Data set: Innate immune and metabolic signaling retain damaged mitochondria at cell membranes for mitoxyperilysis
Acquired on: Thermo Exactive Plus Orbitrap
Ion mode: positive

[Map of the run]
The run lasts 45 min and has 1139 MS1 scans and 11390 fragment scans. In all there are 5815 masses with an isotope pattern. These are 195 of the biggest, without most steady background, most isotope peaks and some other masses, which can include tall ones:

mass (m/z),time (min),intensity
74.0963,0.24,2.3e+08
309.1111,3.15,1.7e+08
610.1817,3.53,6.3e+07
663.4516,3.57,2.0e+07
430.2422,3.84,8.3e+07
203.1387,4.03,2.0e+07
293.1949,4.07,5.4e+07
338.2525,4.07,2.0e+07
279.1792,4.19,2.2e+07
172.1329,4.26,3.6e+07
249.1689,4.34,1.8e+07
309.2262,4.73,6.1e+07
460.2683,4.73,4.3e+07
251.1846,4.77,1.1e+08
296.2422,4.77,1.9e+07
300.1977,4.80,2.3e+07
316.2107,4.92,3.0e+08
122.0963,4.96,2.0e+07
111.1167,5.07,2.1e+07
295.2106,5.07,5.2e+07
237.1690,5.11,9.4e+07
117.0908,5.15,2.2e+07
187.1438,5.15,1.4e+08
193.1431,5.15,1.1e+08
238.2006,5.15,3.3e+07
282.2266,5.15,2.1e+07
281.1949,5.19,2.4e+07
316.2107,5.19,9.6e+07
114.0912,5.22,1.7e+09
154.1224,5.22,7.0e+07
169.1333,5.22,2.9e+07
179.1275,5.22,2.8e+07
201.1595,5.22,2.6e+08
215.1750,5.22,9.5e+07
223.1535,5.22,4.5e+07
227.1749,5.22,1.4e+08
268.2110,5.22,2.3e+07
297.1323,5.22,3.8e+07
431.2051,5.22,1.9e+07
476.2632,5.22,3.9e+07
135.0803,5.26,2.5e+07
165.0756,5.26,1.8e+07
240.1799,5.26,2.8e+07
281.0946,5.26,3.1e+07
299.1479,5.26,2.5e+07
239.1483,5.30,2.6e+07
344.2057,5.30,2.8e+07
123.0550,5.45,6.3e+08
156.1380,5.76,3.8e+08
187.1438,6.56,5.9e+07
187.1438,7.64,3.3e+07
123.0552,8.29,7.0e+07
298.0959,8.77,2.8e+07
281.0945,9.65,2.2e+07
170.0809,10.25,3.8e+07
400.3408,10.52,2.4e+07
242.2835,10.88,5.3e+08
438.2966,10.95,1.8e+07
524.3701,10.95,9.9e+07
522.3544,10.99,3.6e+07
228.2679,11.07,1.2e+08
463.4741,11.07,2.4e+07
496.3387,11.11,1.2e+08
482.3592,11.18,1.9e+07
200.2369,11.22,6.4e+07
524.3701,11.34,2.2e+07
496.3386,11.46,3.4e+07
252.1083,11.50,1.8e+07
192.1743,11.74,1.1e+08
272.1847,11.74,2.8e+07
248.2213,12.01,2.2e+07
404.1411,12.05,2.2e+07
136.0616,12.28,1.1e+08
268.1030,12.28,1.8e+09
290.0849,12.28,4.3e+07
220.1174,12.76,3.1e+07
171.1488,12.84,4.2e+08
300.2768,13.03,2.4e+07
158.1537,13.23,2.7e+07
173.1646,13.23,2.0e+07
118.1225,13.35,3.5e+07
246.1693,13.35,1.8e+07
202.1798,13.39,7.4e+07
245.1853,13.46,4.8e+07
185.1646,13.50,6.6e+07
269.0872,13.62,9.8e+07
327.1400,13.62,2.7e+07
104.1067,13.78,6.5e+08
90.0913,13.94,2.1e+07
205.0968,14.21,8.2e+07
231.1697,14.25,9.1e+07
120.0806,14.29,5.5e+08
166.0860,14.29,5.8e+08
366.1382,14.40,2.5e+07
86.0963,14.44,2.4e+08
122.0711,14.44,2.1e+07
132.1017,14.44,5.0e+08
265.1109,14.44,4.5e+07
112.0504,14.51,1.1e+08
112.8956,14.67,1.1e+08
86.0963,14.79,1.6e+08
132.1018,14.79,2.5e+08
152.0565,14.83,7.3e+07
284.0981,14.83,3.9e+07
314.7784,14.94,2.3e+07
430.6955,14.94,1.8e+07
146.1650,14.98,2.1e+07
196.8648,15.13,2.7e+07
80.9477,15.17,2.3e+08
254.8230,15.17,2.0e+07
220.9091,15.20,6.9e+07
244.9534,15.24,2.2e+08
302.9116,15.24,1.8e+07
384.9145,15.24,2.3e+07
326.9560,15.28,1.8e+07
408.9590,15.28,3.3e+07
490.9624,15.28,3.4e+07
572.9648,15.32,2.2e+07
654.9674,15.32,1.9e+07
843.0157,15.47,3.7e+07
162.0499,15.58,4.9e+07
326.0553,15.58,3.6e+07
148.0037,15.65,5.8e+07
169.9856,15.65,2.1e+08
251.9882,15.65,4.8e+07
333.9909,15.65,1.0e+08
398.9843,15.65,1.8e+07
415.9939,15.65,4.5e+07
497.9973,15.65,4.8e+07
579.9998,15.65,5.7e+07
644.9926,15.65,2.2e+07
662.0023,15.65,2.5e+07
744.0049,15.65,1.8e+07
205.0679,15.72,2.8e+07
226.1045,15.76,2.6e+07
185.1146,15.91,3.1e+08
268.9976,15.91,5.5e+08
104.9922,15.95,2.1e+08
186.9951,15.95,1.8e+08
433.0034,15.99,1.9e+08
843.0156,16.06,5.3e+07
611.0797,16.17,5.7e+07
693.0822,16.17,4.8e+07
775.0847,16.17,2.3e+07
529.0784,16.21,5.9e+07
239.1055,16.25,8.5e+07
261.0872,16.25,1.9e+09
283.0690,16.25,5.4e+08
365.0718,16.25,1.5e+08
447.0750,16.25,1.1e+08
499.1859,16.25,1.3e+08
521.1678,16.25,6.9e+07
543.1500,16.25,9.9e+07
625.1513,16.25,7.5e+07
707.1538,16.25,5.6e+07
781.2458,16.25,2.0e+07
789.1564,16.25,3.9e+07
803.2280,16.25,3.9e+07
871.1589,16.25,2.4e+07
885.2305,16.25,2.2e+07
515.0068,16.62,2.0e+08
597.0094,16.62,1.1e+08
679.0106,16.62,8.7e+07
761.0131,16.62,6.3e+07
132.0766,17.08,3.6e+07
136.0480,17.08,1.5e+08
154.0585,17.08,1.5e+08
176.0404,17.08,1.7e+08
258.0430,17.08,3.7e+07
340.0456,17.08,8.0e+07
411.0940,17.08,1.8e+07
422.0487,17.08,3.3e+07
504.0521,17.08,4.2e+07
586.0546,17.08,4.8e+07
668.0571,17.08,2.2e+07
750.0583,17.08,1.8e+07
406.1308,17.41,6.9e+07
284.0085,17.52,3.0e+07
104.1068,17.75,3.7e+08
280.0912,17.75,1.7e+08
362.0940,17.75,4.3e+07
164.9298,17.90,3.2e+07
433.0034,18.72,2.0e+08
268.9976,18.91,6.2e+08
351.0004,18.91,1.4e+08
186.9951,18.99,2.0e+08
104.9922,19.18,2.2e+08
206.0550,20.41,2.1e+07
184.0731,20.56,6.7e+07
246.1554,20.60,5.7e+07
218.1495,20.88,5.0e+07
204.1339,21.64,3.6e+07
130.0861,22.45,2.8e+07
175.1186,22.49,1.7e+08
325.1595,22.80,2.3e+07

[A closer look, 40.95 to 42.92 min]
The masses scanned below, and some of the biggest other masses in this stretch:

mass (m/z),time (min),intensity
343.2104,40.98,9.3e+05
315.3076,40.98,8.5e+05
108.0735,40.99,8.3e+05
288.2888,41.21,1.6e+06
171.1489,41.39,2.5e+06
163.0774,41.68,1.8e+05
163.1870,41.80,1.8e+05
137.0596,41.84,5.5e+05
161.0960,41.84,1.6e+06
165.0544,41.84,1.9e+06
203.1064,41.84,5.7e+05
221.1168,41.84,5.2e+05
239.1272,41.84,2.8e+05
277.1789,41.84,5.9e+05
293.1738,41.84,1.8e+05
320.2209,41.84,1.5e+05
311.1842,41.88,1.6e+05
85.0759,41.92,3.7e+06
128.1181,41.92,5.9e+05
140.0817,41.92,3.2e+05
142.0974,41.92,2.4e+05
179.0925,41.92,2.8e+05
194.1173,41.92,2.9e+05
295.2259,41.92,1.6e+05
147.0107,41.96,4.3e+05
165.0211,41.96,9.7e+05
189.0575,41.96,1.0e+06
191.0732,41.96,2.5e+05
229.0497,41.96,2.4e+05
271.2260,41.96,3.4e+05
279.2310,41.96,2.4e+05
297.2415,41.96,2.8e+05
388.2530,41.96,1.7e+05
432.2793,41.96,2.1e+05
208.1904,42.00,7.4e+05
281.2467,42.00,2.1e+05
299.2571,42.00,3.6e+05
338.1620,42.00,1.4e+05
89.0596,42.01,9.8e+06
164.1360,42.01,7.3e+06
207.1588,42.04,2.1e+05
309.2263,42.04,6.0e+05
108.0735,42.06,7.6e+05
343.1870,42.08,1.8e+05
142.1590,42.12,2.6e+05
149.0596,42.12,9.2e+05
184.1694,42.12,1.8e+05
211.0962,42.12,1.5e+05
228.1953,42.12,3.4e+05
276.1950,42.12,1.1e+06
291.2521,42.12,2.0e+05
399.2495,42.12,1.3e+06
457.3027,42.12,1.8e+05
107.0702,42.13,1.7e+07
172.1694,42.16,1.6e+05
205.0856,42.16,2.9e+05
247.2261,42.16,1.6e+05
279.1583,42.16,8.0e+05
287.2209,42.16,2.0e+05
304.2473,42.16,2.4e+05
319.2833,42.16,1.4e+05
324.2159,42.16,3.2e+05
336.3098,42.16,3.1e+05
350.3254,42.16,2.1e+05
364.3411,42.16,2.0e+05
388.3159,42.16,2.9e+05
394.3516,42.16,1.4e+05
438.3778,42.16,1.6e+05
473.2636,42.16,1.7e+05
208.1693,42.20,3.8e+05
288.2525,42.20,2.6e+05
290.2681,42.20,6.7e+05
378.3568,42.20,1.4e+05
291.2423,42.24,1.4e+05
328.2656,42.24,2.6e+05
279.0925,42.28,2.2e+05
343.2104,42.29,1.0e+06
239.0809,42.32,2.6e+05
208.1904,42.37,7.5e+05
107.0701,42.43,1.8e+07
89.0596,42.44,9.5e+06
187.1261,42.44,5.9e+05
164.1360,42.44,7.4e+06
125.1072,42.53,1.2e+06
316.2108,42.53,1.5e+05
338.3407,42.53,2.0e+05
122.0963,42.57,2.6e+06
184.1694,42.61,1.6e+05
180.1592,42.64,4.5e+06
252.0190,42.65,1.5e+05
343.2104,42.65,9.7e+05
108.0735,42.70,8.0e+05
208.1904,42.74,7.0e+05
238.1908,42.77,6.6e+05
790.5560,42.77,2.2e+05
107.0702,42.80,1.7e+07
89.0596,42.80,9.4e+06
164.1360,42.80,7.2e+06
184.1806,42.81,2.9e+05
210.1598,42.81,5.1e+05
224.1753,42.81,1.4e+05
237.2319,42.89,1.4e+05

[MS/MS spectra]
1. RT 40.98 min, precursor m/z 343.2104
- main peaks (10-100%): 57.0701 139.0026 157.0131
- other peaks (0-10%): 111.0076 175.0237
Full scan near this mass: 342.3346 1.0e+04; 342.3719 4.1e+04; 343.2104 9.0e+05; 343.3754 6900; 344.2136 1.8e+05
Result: [M+H]+ of C18H30O6; a weak lead is tributyl (Z)-prop-1-ene-1,2,3-tricarboxylate, CCCCOC(=O)C=C(CC(=O)OCCCC)C(=O)OCCCC or something close to it. Likely class: Carboxylic acids and derivatives.
Annotated peaks:
m/z 157.0131 C6H5O5+
m/z 111.0076 C5H3O3+
m/z 57.0701 C4H9+

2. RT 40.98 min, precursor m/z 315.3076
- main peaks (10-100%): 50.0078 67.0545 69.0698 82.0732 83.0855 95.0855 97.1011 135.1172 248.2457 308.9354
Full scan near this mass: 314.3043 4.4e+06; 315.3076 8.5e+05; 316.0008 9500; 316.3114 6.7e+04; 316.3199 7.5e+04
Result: The ion is C19H40NO2+. The selected precursor is its M+1 isotope peak.

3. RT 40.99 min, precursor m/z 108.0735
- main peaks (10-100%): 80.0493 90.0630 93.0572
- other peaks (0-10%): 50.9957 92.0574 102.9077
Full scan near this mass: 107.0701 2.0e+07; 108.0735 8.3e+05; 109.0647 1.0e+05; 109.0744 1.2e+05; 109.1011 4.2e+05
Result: Tentative composition C4H11O3+. The selected precursor is its M+1 isotope peak.

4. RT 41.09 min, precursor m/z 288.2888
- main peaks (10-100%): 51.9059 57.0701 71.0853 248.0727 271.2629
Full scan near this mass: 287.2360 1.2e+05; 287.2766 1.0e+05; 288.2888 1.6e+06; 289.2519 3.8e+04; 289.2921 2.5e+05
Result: [M+NH4]+ of C17H34O2; a weak lead is FA 17:0, CCCCCCCCCCCCCCCCC(=O)O or something close to it.
Candidates for C17H34O2 [M+NH4]+, with the chance of each:
FA 17:0, CCCCCCCCCCCCCCCCC(=O)O (0.34)
2,14-dimethylpentadecanoic acid, CC(C)CCCCCCCCCCCC(C)C(=O)O (0.06)
CC(C)CCCC(C)CCCC(C)CCCC(=O)O (0.03)
none of these (0.57)
Annotated peaks:
m/z 271.2629 C17H35O2+ loss of NH3
m/z 71.0853 C5H11+
m/z 57.0701 C4H9+

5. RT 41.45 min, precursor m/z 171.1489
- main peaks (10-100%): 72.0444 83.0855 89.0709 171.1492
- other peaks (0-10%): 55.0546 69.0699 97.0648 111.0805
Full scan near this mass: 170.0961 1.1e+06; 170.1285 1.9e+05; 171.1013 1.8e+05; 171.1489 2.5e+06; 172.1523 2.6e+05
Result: C9H19N2O+; most likely C9H18N2O as [M+H]+. No structure assigned.
Candidates for C9H18N2O [M+H]+, with the chance of each:
3-Cyclohexyl-1,1-dimethylurea, CN(C)C(=O)NC1CCCCC1 (0.28)
none of these (0.72)
Annotated peaks:
m/z 171.1492 precursor
m/z 89.0709 C3H9N2O+ loss of C6H10
m/z 83.0855 C6H11+ loss of C3H8N2O
m/z 72.0444 C3H6NO+ loss of C6H13N
m/z 55.0546 C4H7+

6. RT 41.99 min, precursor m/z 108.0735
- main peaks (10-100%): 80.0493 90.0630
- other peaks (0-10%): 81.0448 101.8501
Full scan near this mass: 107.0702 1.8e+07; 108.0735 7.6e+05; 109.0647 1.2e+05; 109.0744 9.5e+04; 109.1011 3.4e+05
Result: Tentative composition C4H11O3+. The selected precursor is its M+1 isotope peak.

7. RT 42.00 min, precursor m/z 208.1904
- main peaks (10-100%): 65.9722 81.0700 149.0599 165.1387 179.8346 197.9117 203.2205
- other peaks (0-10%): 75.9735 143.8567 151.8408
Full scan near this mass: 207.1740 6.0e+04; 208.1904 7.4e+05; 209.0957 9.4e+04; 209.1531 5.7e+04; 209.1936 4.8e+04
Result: Formula: undetermined. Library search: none.

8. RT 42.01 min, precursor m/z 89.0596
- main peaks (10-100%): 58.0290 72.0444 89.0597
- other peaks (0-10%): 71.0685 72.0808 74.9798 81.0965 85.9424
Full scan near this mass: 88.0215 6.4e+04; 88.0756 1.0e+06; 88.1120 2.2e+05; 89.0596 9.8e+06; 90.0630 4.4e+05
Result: Tentative composition C4H9O2+. Another ion of the same compound would help confirm this.

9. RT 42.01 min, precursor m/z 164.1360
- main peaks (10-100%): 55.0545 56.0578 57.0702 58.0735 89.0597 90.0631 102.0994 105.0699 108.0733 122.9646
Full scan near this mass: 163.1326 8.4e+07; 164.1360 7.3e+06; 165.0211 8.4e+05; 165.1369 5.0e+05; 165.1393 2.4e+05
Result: Neutral losses: C4H8 to 108.0733. Formula: undetermined. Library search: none.

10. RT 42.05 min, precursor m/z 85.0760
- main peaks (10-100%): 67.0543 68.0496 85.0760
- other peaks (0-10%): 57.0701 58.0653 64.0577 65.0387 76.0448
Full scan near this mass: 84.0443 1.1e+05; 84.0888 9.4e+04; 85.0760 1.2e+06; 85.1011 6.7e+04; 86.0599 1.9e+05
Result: C4H9N2+; most likely C4H8N2 as [M+H]+. No structure assigned.

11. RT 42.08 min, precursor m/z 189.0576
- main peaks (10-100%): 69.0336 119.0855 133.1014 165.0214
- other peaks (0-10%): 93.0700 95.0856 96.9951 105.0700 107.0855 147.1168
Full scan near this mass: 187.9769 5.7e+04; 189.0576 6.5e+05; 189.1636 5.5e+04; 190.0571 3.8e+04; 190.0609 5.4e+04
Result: Fragments with one fitting formula: 95.0856 C7H11+, 69.0336 C4H5O+. Formula: undetermined. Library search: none.

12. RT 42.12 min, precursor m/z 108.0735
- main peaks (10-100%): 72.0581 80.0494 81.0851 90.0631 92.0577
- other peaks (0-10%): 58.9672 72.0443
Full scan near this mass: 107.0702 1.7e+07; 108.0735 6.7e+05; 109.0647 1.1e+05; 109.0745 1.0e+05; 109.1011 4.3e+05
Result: Tentative composition C4H11O3+. The selected precursor is its M+1 isotope peak.

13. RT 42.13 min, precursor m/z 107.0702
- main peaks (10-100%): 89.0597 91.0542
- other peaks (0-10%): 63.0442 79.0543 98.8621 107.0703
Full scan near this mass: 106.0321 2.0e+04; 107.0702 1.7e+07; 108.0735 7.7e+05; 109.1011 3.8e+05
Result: [M+H]+ of C4H10O3, probably Diethylene glycol, OCCOCCO. Likely class: Organooxygen compounds.
Candidates for C4H10O3 [M+H]+, with the chance of each:
Diethylene glycol, OCCOCCO (0.71)
none of these (0.29)
Annotated peaks:
m/z 107.0703 precursor
m/z 89.0597 C4H9O2+ loss of H2O
m/z 63.0442 C2H7O2+ loss of C2H4O

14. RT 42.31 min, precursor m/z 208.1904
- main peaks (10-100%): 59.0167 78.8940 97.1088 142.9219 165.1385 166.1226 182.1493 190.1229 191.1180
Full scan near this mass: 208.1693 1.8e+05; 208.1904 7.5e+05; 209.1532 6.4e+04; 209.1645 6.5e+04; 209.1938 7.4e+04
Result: Formula: undetermined. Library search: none.

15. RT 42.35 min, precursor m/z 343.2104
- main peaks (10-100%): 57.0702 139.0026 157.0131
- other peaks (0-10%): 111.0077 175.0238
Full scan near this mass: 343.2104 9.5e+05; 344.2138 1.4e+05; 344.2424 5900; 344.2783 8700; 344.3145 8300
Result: [M+H]+ of C18H30O6; a weak lead is tributyl (Z)-prop-1-ene-1,2,3-tricarboxylate, CCCCOC(=O)C=C(CC(=O)OCCCC)C(=O)OCCCC or something close to it. Likely class: Carboxylic acids and derivatives.
Annotated peaks:
m/z 157.0131 C6H5O5+
m/z 111.0077 C5H3O3+
m/z 57.0702 C4H9+

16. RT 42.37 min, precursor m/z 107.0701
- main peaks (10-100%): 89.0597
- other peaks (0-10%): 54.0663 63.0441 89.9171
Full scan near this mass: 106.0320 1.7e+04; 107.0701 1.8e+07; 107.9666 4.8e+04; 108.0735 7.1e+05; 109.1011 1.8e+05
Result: C4H11O3+; most likely C4H10O3 as [M+H]+. No structure assigned.
Candidates for C4H10O3 [M+H]+, with the chance of each:
Diethylene glycol, OCCOCCO (0.41)
1,2,4-Butanetriol, OCCC(O)CO (0.16)
3-methoxypropane-1,2-diol, COCC(O)CO (0.10)
none of these (0.33)
Annotated peaks:
m/z 89.0597 C4H9O2+ loss of H2O

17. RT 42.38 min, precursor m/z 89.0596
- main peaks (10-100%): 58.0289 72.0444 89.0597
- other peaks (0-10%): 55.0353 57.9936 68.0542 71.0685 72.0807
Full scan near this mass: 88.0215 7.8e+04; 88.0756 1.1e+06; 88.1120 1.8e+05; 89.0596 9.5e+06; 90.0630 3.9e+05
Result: The ion is C4H9O2+. Another ion of the same compound would help confirm this.

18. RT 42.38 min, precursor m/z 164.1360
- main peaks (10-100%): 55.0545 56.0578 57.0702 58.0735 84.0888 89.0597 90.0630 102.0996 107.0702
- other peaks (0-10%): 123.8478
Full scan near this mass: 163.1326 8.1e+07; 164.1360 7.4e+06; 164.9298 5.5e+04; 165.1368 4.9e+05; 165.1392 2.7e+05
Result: Formula: undetermined. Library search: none.

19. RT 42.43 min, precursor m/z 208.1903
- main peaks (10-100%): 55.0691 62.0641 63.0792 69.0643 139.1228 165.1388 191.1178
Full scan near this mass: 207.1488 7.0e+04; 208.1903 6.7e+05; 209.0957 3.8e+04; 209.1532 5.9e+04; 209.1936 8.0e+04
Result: Formula: undetermined. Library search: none.

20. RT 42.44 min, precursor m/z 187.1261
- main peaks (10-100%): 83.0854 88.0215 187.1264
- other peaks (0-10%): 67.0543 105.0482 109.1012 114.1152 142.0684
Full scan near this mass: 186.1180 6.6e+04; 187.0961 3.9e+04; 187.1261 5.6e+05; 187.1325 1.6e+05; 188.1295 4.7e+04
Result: [M+H]+ of C9H18N2S, probably 3-cyclohexyl-1,1-dimethylthiourea, CN(C)C(=S)NC1CCCCC1.
Candidates for C9H18N2S [M+H]+, with the chance of each:
3-cyclohexyl-1,1-dimethylthiourea, CN(C)C(=S)NC1CCCCC1 (0.74)
none of these (0.26)
Annotated peaks:
m/z 187.1264 precursor
m/z 142.0684 C7H12NS+ loss of C2H7N
m/z 109.1012 C8H13+ loss of CH6N2S
m/z 105.0482 C3H9N2S+ loss of C6H10
m/z 88.0215 C3H6NS+ loss of C6H13N
m/z 83.0854 C6H11+ (piece *C1CCCCC1)

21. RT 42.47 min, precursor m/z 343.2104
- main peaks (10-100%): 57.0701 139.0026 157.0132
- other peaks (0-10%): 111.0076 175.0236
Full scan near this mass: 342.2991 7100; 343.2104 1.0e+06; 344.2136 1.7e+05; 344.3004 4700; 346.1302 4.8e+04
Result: [M+H]+ of C18H30O6; a weak lead is tributyl (Z)-prop-1-ene-1,2,3-tricarboxylate, CCCCOC(=O)C=C(CC(=O)OCCCC)C(=O)OCCCC or something close to it.
Annotated peaks:
m/z 157.0132 C6H5O5+
m/z 111.0076 C5H3O3+
m/z 57.0701 C4H9+

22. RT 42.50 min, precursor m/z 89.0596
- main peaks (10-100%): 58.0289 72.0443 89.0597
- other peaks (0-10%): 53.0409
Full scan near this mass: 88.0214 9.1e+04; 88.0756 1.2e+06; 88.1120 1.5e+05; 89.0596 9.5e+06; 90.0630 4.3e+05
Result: Tentative composition C4H9O2+.

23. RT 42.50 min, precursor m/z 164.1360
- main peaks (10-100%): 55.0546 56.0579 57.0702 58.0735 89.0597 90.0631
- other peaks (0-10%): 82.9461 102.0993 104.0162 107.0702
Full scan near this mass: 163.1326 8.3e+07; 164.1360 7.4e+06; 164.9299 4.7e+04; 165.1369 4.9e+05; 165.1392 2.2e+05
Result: Formula: undetermined. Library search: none.

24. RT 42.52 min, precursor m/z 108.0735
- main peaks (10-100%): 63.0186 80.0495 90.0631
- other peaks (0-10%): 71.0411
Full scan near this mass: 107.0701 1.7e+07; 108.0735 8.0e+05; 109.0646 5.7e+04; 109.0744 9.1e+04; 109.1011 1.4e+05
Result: Tentative composition C4H11O3+. The selected precursor is its M+1 isotope peak.

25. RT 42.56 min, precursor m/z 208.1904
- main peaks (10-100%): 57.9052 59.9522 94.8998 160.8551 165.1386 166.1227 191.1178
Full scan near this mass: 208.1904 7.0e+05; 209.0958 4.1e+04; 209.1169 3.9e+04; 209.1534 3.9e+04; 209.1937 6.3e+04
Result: Formula: undetermined. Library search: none.

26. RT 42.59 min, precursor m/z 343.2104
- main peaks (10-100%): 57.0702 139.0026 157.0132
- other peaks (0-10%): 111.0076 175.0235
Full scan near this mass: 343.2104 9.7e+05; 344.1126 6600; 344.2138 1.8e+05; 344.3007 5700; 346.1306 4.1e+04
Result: [M+H]+ of C18H30O6; a weak lead is tributyl (Z)-prop-1-ene-1,2,3-tricarboxylate, CCCCOC(=O)C=C(CC(=O)OCCCC)C(=O)OCCCC or something close to it. Likely class: Carboxylic acids and derivatives.
Annotated peaks:
m/z 157.0132 C6H5O5+
m/z 111.0076 C5H3O3+
m/z 57.0702 C4H9+

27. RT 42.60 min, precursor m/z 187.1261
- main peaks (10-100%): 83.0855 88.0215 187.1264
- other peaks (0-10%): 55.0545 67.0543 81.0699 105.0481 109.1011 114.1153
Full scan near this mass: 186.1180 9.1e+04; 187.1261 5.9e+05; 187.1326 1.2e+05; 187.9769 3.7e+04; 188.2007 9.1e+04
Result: [M+H]+ of C9H18N2S, probably 3-cyclohexyl-1,1-dimethylthiourea, CN(C)C(=S)NC1CCCCC1.
Candidates for C9H18N2S [M+H]+, with the chance of each:
3-cyclohexyl-1,1-dimethylthiourea, CN(C)C(=S)NC1CCCCC1 (0.74)
none of these (0.26)
Annotated peaks:
m/z 187.1264 precursor
m/z 109.1011 C8H13+ loss of CH6N2S
m/z 105.0481 C3H9N2S+ loss of C6H10
m/z 88.0215 C3H6NS+ loss of C6H13N
m/z 83.0855 C6H11+ (piece *C1CCCCC1)

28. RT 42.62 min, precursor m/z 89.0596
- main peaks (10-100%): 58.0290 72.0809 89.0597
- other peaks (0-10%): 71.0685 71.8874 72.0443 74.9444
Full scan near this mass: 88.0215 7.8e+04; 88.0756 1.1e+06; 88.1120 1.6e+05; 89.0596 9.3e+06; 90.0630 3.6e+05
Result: Tentative composition C4H9O2+. Another ion of the same compound would help confirm this.

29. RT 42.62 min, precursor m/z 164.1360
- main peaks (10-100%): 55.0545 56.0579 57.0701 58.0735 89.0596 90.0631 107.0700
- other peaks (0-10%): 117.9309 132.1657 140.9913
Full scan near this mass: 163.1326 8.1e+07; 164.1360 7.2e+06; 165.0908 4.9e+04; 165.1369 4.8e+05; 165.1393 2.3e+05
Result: Formula: undetermined. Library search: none.

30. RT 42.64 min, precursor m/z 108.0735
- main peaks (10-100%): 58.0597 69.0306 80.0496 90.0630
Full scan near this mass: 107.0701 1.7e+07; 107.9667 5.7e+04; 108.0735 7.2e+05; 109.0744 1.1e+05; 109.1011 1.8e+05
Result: The ion is C4H11O3+. The selected precursor is its M+1 isotope peak.

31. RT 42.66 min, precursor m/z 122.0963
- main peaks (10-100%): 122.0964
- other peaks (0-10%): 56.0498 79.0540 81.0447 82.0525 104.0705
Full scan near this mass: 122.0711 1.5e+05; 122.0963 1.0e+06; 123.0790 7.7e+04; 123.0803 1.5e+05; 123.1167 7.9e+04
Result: Tentative composition C8H12N+.

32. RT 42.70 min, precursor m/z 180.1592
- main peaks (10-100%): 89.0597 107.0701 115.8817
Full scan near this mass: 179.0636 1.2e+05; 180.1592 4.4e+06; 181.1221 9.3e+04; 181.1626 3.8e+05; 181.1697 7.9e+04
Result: Tentative composition C8H22NO3+.
Annotated peaks:
m/z 107.0701 C4H11O3+ loss of C4H11N
m/z 89.0597 C4H9O2+

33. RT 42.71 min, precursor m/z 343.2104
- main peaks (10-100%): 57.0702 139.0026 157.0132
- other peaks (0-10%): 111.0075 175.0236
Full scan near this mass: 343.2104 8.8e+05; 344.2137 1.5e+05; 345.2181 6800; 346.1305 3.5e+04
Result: [M+H]+ of C18H30O6; a weak lead is tributyl (Z)-prop-1-ene-1,2,3-tricarboxylate, CCCCOC(=O)C=C(CC(=O)OCCCC)C(=O)OCCCC or something close to it. Likely class: Carboxylic acids and derivatives.
Annotated peaks:
m/z 157.0132 C6H5O5+
m/z 111.0075 C5H3O3+
m/z 57.0702 C4H9+

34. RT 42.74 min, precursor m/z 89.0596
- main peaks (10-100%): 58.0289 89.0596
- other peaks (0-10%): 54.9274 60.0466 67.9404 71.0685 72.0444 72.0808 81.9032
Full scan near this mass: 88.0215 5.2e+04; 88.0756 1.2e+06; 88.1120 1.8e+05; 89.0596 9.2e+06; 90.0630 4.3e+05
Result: Tentative composition C4H9O2+. Another ion of the same compound would help confirm this.

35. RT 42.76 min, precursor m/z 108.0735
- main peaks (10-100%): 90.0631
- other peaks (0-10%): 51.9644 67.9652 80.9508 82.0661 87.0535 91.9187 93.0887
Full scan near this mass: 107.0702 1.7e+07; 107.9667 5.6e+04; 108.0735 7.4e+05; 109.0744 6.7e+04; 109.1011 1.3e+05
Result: Tentative composition C4H11O3+. The selected precursor is its M+1 isotope peak.

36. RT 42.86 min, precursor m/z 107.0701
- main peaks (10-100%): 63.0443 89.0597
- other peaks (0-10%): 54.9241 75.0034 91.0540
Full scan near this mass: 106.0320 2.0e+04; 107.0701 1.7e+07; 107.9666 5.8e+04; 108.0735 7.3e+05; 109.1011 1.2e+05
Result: [M+H]+ of C4H10O3, probably Diethylene glycol, OCCOCCO.
Candidates for C4H10O3 [M+H]+, with the chance of each:
Diethylene glycol, OCCOCCO (0.71)
none of these (0.29)
Annotated peaks:
m/z 89.0597 C4H9O2+ loss of H2O
m/z 63.0443 C2H7O2+ loss of C2H4O

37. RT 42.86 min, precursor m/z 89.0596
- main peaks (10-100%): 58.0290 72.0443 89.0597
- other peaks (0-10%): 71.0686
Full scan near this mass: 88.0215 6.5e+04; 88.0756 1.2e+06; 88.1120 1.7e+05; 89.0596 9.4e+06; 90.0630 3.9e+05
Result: Tentative composition C4H9O2+. Another ion of the same compound would help confirm this.

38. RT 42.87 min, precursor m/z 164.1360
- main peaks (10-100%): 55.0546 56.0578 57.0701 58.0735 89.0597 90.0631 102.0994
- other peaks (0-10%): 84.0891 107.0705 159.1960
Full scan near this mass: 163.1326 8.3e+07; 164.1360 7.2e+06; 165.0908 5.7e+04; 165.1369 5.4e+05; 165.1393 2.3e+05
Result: Formula: undetermined. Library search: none.

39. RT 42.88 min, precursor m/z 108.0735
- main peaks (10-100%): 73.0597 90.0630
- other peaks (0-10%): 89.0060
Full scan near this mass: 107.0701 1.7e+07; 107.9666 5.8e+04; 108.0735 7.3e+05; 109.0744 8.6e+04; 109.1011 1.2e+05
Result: Tentative composition C4H11O3+. The selected precursor is its M+1 isotope peak.

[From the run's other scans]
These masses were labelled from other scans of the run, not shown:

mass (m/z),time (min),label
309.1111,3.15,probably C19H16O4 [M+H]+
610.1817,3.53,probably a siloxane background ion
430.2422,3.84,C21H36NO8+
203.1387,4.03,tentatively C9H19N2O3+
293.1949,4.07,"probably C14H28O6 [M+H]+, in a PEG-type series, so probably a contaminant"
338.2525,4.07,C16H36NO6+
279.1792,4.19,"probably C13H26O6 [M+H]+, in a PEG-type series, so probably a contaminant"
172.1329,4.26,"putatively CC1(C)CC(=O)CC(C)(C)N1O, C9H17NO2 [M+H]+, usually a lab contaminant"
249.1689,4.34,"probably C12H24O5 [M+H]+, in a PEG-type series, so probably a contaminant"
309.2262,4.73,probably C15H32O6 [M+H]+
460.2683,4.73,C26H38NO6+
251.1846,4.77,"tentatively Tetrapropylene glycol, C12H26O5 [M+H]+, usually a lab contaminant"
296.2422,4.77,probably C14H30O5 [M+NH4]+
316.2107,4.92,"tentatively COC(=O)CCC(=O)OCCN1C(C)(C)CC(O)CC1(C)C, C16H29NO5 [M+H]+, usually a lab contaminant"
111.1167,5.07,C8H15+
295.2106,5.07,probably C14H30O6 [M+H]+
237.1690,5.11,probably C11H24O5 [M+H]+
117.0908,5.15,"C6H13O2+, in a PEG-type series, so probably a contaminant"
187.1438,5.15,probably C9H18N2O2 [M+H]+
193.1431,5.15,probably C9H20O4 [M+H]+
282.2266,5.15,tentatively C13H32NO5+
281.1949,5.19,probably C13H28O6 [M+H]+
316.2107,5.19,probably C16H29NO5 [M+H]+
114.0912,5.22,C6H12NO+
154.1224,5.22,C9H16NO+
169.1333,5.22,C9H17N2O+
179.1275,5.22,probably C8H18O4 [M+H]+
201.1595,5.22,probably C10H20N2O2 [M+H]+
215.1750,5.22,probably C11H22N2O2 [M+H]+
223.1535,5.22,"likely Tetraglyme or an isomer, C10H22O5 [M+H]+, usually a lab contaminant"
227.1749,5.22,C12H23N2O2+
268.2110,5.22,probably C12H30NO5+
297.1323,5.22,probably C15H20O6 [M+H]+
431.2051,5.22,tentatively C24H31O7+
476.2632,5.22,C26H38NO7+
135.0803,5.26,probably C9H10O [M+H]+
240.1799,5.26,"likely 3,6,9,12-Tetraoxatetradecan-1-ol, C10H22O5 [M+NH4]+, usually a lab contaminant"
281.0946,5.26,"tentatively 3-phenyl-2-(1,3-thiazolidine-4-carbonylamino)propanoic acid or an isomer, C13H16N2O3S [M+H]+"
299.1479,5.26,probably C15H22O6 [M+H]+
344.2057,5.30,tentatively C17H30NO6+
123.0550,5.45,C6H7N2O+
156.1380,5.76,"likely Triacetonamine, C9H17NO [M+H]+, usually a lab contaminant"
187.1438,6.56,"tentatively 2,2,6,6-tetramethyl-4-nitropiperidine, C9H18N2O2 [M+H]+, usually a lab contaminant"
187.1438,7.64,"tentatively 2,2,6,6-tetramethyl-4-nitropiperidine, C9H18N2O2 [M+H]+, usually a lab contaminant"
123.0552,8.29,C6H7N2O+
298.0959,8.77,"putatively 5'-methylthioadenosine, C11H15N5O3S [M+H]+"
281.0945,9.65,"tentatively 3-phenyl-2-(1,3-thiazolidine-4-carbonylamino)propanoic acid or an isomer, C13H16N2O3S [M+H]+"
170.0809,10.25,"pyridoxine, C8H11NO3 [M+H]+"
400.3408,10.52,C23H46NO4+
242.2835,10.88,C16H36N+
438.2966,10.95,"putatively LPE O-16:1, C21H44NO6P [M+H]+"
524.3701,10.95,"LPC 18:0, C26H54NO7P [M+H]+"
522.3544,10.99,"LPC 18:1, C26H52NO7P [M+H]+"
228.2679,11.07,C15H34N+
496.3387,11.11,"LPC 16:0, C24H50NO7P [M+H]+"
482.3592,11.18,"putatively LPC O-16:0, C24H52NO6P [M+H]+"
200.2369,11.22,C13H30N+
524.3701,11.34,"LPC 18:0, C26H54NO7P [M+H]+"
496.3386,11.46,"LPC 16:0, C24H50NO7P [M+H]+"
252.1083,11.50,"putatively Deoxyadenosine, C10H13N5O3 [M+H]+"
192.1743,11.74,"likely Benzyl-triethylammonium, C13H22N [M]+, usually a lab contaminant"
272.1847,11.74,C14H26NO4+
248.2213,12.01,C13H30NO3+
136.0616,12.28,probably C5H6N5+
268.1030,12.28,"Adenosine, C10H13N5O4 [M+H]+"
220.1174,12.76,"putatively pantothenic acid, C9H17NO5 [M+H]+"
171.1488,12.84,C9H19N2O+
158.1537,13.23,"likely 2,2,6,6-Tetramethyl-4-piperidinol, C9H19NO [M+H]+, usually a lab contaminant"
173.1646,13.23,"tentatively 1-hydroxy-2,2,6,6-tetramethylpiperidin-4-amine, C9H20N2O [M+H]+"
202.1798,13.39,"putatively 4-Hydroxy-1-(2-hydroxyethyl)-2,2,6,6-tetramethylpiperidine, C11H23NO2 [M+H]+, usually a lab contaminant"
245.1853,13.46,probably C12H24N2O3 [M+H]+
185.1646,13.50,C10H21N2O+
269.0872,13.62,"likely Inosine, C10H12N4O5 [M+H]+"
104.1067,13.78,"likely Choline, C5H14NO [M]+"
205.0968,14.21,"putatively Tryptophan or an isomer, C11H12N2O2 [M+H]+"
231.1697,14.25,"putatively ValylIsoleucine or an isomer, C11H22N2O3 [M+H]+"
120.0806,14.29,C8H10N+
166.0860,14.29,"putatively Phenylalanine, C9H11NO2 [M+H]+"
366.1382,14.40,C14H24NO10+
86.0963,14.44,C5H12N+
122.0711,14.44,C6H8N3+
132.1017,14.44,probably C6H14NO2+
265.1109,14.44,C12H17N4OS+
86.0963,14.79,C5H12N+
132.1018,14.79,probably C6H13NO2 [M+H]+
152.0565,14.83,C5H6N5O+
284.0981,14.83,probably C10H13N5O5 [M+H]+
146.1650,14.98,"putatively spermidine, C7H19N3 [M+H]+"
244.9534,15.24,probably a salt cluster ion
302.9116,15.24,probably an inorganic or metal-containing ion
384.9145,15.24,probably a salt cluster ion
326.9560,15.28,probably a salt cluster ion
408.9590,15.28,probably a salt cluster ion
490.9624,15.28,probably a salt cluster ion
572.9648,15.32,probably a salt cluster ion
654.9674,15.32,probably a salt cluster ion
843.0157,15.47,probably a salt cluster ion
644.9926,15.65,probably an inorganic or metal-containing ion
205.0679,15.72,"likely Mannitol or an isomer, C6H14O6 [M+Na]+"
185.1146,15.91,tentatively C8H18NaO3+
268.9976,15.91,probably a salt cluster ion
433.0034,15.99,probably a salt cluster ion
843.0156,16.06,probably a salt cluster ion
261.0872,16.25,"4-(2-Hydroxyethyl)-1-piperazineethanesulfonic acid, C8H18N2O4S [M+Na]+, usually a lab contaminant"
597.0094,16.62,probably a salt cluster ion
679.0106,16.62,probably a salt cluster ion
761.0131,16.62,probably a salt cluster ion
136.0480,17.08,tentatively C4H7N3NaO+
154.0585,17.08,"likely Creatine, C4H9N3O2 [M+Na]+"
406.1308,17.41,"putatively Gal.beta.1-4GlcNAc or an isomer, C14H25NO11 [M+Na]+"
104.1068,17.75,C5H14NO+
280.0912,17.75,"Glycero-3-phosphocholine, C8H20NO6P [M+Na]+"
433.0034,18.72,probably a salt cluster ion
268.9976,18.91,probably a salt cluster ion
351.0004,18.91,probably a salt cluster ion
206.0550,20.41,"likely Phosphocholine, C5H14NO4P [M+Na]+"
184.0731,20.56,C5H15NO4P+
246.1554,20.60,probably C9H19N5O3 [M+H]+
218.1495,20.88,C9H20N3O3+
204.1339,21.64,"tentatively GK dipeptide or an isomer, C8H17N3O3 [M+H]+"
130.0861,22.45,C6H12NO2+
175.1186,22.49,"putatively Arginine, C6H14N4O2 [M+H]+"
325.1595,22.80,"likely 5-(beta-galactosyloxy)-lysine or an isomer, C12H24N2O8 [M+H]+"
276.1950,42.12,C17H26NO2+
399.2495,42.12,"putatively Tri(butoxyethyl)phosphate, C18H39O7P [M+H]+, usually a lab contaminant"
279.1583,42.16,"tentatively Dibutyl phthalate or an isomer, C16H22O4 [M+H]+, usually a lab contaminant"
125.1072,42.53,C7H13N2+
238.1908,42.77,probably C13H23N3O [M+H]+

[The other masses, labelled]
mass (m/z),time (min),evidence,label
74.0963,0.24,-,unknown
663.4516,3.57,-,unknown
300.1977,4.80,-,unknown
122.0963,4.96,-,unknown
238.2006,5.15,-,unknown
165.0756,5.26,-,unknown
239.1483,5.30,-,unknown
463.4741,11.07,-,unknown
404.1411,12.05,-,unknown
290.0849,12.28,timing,probably [M+Na]+ of the molecule that gives 268.1030 (Adenosine)
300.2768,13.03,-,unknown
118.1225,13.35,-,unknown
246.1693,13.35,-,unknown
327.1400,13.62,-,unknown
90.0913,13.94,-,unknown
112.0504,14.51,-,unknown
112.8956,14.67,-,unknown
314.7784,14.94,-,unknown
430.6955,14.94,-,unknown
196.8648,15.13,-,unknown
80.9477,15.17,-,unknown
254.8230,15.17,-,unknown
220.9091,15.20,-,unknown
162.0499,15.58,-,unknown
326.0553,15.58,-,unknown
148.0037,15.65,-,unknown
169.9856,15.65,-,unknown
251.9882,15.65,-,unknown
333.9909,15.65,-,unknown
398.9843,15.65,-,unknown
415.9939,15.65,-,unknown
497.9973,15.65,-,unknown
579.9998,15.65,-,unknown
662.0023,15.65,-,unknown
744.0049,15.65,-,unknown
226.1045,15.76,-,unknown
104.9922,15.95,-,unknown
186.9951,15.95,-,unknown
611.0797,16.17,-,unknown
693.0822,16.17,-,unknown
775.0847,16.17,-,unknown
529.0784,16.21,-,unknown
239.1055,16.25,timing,"probably [M+H]+ of the molecule that gives 261.0872 (C8H18N2O4S), usually a lab contaminant"
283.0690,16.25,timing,"probably [M+2Na-H]+ of the molecule that gives 261.0872 (C8H18N2O4S), usually a lab contaminant"
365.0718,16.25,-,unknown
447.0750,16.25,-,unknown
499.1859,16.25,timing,"probably [2M+Na]+ of the molecule that gives 261.0872 (C8H18N2O4S), usually a lab contaminant"
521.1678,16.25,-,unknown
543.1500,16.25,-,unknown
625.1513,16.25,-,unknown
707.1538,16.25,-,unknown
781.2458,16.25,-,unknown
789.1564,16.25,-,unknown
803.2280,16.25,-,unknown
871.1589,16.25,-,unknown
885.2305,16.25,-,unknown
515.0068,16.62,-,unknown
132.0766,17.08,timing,probably [M+H]+ of the molecule that gives 154.0585 (likely Creatine)
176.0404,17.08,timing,probably [M+2Na-H]+ of the molecule that gives 154.0585 (likely Creatine)
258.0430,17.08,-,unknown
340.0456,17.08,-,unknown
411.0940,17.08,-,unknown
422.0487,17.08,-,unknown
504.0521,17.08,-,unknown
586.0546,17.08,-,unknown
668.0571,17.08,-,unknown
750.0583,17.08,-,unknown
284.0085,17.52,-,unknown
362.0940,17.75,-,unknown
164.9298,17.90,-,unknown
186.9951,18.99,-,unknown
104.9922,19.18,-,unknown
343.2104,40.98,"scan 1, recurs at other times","tentatively tributyl (Z)-prop-1-ene-1,2,3-tricarboxylate or an isomer, C18H30O6 [M+H]+, usually a lab contaminant (perhaps background, or a peak's tail)"
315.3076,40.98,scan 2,perhaps an isotope peak of C19H40NO2+
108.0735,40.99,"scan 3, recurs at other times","perhaps an isotope peak of C4H11O3+ (perhaps background, or a peak's tail)"
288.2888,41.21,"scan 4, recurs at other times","tentatively FA 17:0 or an isomer, C17H34O2 [M+NH4]+ (perhaps background, or a peak's tail)"
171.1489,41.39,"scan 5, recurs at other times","probably C9H18N2O [M+H]+ (perhaps background, or a peak's tail)"
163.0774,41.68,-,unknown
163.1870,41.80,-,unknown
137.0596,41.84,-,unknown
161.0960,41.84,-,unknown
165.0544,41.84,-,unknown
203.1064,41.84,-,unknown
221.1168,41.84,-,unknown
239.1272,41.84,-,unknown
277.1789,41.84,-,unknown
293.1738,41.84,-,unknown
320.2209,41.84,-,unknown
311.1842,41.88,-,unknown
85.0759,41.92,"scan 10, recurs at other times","probably C4H8N2 [M+H]+ (perhaps background, or a peak's tail)"
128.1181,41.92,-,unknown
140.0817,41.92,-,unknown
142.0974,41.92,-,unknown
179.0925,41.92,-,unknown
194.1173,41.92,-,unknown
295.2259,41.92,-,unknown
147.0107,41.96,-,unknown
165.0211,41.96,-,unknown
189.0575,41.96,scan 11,unknown
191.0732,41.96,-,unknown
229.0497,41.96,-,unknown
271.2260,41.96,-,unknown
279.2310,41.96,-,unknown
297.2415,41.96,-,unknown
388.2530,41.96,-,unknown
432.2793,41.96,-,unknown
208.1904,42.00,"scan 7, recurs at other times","unknown (perhaps background, or a peak's tail)"
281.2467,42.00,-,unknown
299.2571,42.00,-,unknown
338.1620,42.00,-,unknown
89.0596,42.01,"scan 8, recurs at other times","tentatively C4H9O2+ (perhaps background, or a peak's tail)"
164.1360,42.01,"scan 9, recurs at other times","unknown (perhaps background, or a peak's tail)"
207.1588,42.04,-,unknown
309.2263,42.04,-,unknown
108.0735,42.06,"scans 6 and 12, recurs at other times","perhaps an isotope peak of C4H11O3+ (perhaps background, or a peak's tail)"
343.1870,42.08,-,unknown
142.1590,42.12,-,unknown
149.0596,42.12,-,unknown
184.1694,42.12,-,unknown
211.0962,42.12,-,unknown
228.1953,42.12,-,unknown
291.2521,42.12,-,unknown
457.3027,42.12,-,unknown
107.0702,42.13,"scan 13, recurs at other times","likely Diethylene glycol, C4H10O3 [M+H]+, usually a lab contaminant (perhaps background, or a peak's tail)"
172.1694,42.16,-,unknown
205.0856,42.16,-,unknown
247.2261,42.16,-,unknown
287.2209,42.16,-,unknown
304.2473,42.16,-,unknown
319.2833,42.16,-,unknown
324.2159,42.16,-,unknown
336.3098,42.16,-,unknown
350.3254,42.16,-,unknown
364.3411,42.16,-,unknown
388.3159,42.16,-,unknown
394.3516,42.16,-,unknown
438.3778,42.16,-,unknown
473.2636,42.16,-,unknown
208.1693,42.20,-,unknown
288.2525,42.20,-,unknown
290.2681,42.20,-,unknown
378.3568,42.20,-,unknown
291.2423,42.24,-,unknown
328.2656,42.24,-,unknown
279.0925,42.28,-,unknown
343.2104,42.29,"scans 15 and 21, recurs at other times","tentatively tributyl (Z)-prop-1-ene-1,2,3-tricarboxylate or an isomer, C18H30O6 [M+H]+, usually a lab contaminant (perhaps background, or a peak's tail)"
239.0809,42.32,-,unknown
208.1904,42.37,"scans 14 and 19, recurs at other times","unknown (perhaps background, or a peak's tail)"
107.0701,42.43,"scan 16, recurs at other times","probably C4H10O3 [M+H]+ (perhaps background, or a peak's tail)"
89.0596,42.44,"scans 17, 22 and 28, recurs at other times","probably C4H9O2+ (perhaps background, or a peak's tail)"
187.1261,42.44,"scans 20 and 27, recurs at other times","likely 3-cyclohexyl-1,1-dimethylthiourea, C9H18N2S [M+H]+ (perhaps background, or a peak's tail)"
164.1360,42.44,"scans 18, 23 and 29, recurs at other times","unknown (perhaps background, or a peak's tail)"
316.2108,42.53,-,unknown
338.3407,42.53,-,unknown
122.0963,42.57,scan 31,tentatively C8H12N+
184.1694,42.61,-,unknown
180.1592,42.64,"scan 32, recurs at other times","tentatively C8H22NO3+ (perhaps background, or a peak's tail)"
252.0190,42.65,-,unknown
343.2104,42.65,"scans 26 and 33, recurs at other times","tentatively tributyl (Z)-prop-1-ene-1,2,3-tricarboxylate or an isomer, C18H30O6 [M+H]+, usually a lab contaminant (perhaps background, or a peak's tail)"
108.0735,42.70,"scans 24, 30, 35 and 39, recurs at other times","perhaps an isotope peak of C4H11O3+ (perhaps background, or a peak's tail)"
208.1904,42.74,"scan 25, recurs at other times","unknown (perhaps background, or a peak's tail)"
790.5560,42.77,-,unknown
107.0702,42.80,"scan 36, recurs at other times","likely Diethylene glycol, C4H10O3 [M+H]+, usually a lab contaminant (perhaps background, or a peak's tail)"
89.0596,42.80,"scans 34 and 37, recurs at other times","tentatively C4H9O2+ (perhaps background, or a peak's tail)"
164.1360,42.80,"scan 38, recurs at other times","unknown (perhaps background, or a peak's tail)"
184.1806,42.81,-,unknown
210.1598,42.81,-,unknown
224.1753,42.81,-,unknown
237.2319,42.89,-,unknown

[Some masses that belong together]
- At 12.28 min, 2 masses probably come from one molecule, Adenosine (C10H13N5O4): 268.1030 [M+H]+ and 290.0849 [M+Na]+.
- At 16.25 min, 4 masses probably come from one molecule, 4-(2-Hydroxyethyl)-1-piperazineethanesulfonic acid (C8H18N2O4S), usually a lab contaminant: 261.0872 [M+Na]+, 239.1055 [M+H]+, 283.0690 [M+2Na-H]+ and 499.1859 [2M+Na]+.
- At 17.08 min, 3 masses probably come from one molecule, likely Creatine (C4H9N3O2): 154.0585 [M+Na]+, 132.0766 [M+H]+ and 176.0404 [M+2Na-H]+.